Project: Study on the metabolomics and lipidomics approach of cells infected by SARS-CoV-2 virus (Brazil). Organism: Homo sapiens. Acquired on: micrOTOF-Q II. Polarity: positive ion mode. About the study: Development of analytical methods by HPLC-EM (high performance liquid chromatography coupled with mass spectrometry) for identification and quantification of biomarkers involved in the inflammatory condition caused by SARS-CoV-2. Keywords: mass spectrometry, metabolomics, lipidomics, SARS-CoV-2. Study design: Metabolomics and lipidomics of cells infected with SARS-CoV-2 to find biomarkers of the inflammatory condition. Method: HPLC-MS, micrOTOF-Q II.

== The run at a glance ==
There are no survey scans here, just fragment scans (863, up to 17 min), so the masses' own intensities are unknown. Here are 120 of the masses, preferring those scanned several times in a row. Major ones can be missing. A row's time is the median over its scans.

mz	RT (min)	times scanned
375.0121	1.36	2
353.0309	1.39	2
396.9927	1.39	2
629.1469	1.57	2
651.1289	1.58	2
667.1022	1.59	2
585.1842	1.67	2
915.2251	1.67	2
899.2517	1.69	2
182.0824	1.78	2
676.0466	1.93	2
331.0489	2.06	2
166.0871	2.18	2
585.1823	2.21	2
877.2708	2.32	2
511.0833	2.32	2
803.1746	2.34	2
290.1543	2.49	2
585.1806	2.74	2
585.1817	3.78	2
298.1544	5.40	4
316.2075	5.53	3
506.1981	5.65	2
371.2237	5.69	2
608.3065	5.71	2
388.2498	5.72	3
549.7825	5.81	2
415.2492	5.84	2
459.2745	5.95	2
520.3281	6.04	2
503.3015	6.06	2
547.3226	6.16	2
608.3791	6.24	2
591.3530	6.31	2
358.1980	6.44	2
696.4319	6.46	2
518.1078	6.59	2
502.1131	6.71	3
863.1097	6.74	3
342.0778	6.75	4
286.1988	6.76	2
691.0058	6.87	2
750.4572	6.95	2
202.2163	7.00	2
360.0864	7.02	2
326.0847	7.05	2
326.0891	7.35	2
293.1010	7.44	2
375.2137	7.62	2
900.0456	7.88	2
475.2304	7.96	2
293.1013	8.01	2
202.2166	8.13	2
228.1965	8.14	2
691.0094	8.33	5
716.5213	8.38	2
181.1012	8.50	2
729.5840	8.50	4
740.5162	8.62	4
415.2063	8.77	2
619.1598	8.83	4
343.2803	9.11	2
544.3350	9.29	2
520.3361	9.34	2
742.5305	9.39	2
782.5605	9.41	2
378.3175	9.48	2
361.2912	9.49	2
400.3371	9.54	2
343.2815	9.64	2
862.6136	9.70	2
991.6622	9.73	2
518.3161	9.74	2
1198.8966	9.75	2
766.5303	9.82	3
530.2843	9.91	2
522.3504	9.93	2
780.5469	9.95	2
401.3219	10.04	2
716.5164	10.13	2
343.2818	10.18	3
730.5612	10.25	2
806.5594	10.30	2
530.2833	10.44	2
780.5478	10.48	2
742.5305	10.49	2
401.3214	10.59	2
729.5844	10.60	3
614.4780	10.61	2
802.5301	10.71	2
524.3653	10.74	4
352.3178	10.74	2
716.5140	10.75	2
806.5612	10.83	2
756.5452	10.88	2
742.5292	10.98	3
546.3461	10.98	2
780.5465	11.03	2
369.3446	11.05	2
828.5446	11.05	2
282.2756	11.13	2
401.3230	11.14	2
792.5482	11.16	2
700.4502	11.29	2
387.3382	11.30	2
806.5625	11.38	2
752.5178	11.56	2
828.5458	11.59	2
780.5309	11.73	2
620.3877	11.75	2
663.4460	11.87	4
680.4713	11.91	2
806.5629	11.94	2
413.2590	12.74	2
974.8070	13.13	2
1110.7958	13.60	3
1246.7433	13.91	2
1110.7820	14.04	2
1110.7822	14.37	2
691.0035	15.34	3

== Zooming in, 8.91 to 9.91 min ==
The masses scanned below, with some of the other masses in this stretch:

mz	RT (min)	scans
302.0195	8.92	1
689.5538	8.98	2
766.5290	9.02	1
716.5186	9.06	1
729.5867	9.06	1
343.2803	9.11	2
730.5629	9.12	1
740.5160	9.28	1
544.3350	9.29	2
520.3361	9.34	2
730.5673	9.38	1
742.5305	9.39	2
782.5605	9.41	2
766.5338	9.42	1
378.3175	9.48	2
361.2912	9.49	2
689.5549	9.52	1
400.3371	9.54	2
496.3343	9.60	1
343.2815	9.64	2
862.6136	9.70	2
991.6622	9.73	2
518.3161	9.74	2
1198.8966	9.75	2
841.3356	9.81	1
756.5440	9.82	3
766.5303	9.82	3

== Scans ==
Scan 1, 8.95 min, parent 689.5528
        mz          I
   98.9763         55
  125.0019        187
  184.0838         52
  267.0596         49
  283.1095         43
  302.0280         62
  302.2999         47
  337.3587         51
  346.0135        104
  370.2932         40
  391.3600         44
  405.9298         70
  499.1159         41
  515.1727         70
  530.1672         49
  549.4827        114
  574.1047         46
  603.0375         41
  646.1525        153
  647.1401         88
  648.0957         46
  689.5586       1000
Best ion formula, uncertain: C38H78N2O6P+.

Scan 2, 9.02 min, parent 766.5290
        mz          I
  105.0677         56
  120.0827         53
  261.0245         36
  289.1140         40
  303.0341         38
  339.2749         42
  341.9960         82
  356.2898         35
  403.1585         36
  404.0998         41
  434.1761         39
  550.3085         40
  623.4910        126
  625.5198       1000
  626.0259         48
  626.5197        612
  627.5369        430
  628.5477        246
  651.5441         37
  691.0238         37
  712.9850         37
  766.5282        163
Fragments are those of a phosphatidylethanolamine. Mass fits PE 38:5, C43H76NO8P, as [M+H]+.
Annotated peaks: 625.5198 C41H69O4+; 626.5197 C37H73NO4P+; 766.5282 C43H77NO8P+ precursor

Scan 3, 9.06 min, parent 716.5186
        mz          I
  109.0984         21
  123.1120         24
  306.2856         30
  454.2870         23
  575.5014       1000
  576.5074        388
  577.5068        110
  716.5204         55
phosphatidylethanolamine; PE 34:2; C39H74NO8P; [M+H]+. Sum composition; the individual chains are not resolved.
Annotated peaks: 575.5014 C37H67O4+; 716.5204 C39H75NO8P+ precursor

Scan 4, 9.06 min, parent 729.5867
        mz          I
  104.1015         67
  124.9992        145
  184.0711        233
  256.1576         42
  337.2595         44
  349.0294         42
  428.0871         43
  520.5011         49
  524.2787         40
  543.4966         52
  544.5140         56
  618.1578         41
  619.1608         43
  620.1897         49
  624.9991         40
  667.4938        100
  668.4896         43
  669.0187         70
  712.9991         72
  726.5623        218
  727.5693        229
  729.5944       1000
Fragments are those of a sphingomyelin. Mass fits SM 36:2;O2, C41H81N2O6P, as [M+H]+.
Annotated peaks: 124.9992 C2H6O4P+; 184.0711 C5H15NO4P+; 729.5944 C41H82N2O6P+ precursor

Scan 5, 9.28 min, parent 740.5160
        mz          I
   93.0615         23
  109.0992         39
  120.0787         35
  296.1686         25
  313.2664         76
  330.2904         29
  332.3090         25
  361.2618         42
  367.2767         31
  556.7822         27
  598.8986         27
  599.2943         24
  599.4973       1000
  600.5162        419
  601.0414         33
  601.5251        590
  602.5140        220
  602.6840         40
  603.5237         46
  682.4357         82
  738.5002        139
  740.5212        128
PE 36:4, C41H74NO8P, [M+H]+; phosphatidylethanolamine by its class-specific fragments. Only the total of carbons and double bonds is known.
Annotated peaks: 599.4973 C39H67O4+; 602.5140 C38H68NO4+; 682.4357 C37H65NO8P+ loss of C4H10; 740.5212 C41H75NO8P+ precursor

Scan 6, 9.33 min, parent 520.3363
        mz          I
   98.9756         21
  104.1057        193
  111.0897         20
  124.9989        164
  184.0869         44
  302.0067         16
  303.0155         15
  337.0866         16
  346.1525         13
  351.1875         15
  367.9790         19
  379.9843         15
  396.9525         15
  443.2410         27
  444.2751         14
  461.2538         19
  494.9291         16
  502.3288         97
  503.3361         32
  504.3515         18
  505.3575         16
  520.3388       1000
Tentatively the lipid LPC 18:2 (C26H50NO7P, [M+H]+). Confidence 0.57.
Annotated peaks: 104.1057 C5H14NO+; 124.9989 C2H6O4P+; 502.3288 C26H49NO6P+ loss of H2O; 520.3388 C26H51NO7P+ precursor

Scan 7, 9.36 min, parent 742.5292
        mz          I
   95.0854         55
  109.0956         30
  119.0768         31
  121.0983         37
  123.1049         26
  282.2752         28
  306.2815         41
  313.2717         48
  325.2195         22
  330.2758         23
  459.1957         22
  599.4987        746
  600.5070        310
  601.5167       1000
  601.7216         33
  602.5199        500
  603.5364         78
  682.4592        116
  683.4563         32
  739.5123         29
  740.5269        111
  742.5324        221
Level 3: PE 36:3 | C41H76NO8P | [M+H]+. Only the total of carbons and double bonds is known.
Annotated peaks: 95.0854 C7H11+; 313.2717 C19H37O3+; 599.4987 C39H67O4+; 600.5070 C35H71NO4P+; 601.5167 C39H69O4+; 603.5364 C39H71O4+

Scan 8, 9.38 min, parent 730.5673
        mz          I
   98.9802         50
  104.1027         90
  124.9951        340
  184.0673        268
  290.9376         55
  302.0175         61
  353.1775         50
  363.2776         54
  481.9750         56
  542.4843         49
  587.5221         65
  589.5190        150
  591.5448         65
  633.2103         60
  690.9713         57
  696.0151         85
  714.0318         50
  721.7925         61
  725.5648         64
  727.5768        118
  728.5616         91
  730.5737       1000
Best ion formula, uncertain: C41H81NO7P+.

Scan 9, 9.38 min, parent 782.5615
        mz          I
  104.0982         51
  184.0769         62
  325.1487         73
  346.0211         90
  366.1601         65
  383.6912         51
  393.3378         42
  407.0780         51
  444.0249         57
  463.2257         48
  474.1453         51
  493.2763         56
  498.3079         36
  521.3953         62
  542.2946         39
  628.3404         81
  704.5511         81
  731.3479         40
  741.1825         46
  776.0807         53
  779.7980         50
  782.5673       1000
Best ion formula, uncertain: C44H81NO8P+.

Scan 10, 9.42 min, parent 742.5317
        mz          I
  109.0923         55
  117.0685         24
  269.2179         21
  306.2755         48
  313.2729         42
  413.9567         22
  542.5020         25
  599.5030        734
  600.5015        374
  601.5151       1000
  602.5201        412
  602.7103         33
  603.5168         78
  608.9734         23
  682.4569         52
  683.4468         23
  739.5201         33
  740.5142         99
Lipid: PE 36:3 (C41H76NO8P, [M+H]+).
Annotated peaks: 306.2755 C20H36NO+; 313.2729 C19H37O3+; 599.5030 C39H67O4+; 601.5151 C39H69O4+

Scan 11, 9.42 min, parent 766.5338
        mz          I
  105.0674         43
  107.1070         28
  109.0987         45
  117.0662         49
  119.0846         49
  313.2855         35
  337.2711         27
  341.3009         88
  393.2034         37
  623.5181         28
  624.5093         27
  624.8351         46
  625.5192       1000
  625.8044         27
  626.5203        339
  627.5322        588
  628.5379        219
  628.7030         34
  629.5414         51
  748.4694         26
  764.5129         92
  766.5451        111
Lipid: PE 38:5 (C43H76NO8P, [M+H]+).
Annotated peaks: 119.0846 C9H11+; 341.3009 C21H41O3+; 625.5192 C41H69O4+; 627.5322 C41H71O4+

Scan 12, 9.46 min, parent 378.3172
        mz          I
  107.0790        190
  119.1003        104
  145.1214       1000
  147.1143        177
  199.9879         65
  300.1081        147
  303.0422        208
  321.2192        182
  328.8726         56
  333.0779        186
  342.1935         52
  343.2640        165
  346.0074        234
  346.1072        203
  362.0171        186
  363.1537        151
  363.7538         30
Best ion formula, uncertain: C20H44NO5+. This scan alone may not settle the call. Some main peaks are unassigned, so the spectrum may be mixed.

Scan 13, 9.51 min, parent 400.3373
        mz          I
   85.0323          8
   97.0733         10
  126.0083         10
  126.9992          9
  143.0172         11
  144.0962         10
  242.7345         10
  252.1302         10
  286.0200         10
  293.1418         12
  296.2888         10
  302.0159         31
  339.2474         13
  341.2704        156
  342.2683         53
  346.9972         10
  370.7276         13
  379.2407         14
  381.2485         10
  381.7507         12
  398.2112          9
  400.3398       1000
Best ion formula, uncertain: C23H46NO4+.

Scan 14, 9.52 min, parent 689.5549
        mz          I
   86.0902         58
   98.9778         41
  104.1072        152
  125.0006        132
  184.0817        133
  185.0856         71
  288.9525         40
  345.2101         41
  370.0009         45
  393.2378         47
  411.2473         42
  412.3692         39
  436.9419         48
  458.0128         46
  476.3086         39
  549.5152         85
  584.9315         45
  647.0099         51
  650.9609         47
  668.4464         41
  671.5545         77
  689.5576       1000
Best ion formula, uncertain: C38H78N2O6P+.

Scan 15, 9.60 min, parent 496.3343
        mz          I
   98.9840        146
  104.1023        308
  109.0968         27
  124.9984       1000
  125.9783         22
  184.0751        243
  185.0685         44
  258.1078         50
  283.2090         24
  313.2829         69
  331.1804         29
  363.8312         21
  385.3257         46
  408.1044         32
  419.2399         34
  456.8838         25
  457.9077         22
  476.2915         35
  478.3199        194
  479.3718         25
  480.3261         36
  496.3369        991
Ion formula C24H51NO7P+; adduct and structure open. Confidence 0.98. Likely class: Glycerophospholipids.
Annotated peaks: 98.9840 H4O4P+; 124.9984 C2H6O4P+; 184.0751 C12H10NO+; 258.1078 C8H21NO6P+; 496.3369 C24H51NO7P+ precursor

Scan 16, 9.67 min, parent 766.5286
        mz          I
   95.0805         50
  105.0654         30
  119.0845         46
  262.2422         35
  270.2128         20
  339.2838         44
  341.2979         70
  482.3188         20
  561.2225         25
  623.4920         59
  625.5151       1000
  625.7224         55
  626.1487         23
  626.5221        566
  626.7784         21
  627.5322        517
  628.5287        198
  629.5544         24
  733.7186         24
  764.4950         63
PE 38:5, C43H76NO8P, [M+H]+; phosphatidylethanolamine by its class-specific fragments.
Annotated peaks: 119.0845 C9H11+; 625.5151 C41H69O4+; 626.5221 C37H73NO4P+; 627.5322 C41H71O4+; 628.5287 C40H70NO4+

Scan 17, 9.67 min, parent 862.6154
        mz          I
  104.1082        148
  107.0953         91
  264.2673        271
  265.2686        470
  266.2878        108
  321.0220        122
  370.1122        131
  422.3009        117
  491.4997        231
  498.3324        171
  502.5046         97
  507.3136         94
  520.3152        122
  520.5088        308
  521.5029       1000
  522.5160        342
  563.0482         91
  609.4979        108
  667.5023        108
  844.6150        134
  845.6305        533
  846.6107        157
Ion formula C46H88NO13+; adduct and structure open.

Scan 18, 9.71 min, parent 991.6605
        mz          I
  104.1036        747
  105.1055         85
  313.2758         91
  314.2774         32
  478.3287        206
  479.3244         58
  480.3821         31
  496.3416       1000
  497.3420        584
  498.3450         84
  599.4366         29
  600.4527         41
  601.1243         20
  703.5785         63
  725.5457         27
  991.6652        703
Ion formula C48H101N2O14P2+; adduct and structure open. Confidence 0.98. Likely class: Glycerophospholipids.
Annotated peaks: 703.5785 C39H79N2O8+; 991.6652 C48H101N2O14P2+ precursor

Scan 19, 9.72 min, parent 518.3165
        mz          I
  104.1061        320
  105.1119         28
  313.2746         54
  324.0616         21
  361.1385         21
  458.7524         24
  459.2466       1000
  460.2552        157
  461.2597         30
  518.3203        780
Probably LPC 16:0, C24H50NO7P, as [M+Na]+. Confidence 0.75.
Annotated peaks: 104.1061 C5H14NO+; 459.2466 C21H41NaO7P+ loss of C3H9N; 518.3203 C24H50NNaO7P+ precursor

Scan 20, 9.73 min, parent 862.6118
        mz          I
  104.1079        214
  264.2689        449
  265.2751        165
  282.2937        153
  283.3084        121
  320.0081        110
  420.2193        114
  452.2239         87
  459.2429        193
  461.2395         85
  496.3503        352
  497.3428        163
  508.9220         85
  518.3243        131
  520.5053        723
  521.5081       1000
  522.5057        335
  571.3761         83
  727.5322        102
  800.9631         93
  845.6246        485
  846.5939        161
Ion formula C46H88NO13+; adduct and structure open. This scan alone may not settle the call. Confidence 0.92.
Annotated peaks: 264.2689 C18H34N+; 420.2193 C19H34NO9+; 452.2239 C23H34NO8+; 459.2429 C19H39O12+; 497.3428 C28H49O7+; 520.5053 C34H66NO2+; 727.5322 C41H75O10+; 845.6246 C46H87NO12+•; 846.5939 C45H84NO13+ loss of CH4

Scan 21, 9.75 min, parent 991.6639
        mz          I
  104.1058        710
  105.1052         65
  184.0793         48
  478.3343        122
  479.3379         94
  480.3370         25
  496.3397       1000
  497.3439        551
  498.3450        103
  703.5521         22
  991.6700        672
Appears at about the same time as scan 19, and together they fit one molecule, C24H50NO7P, as [M+Na]+ there and [2M+H]+ here. So this ion is probably C48H101N2O14P2+.
Annotated peaks: 104.1058 C5H14NO+; 184.0793 C5H14NO6+; 991.6700 C48H101N2O14P2+ precursor

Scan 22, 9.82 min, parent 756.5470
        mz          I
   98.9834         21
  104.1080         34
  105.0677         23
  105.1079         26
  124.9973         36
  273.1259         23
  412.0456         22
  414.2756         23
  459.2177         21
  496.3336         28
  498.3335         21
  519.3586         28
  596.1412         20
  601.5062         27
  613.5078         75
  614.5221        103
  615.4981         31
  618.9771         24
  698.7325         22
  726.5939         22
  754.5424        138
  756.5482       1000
Best ion formula, uncertain: C42H79NO8P+.

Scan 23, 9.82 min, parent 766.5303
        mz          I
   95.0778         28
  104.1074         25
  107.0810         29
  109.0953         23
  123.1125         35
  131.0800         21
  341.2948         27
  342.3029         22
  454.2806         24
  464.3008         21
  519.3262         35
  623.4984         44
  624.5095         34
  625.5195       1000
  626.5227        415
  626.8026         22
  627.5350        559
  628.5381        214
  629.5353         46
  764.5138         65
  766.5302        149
Level 3: PE 38:5 | C43H76NO8P | [M+H]+.
Annotated peaks: 625.5195 C41H69O4+; 627.5350 C41H71O4+; 766.5302 C43H77NO8P+ precursor

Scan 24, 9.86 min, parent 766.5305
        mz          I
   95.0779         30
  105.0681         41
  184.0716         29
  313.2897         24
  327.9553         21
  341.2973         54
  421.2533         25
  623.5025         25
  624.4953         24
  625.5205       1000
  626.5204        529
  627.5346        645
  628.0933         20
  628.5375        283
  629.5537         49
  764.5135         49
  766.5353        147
Lipid: PE 38:5 (C43H76NO8P, [M+H]+). Only the total of carbons and double bonds is known.
Annotated peaks: 105.0681 C8H9+; 625.5205 C41H69O4+; 626.5204 C37H73NO4P+; 627.5346 C41H71O4+; 766.5353 C43H77NO8P+ precursor

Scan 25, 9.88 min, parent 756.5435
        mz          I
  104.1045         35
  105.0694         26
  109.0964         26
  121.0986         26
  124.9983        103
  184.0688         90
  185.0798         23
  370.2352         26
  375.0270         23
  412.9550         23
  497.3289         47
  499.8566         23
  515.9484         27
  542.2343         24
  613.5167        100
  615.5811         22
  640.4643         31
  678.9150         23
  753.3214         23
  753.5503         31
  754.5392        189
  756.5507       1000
Best ion formula, uncertain: C42H79NO8P+.

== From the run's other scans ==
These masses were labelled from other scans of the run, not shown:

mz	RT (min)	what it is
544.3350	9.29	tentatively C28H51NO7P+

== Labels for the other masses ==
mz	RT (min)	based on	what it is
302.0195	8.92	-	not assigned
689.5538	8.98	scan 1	tentatively C38H78N2O6P+
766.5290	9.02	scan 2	PE 38:5, C43H76NO8P [M+H]+
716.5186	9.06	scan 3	PE 34:2, C39H74NO8P [M+H]+
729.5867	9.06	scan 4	SM 36:2;O2, C41H81N2O6P [M+H]+
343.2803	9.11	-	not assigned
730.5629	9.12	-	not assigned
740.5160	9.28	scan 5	PE 36:4, C41H74NO8P [M+H]+
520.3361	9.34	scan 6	tentatively LPC 18:2, C26H50NO7P [M+H]+
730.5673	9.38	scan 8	tentatively C41H81NO7P+
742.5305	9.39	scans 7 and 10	PE 36:3, C41H76NO8P [M+H]+
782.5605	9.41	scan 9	tentatively C44H81NO8P+
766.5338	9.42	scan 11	PE 38:5, C43H76NO8P [M+H]+
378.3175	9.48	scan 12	tentatively C20H44NO5+ (the spectrum may be mixed)
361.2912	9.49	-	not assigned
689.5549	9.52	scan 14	tentatively C38H78N2O6P+
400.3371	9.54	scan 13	tentatively C23H46NO4+
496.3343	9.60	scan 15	C24H51NO7P+
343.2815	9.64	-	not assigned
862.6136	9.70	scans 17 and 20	probably C46H88NO13+
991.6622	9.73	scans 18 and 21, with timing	probably [2M+H]+ of the molecule that gives 518.3161 (likely LPC 16:0)
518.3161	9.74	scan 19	likely LPC 16:0, C24H50NO7P [M+Na]+
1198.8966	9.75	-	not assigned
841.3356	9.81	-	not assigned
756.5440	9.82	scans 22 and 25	tentatively C42H79NO8P+
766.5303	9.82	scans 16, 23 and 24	PE 38:5, C43H76NO8P [M+H]+

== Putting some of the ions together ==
- At 9.74 min, 2 masses probably come from one molecule, likely LPC 16:0 (C24H50NO7P): 518.3161 [M+Na]+ and 991.6622 [2M+H]+.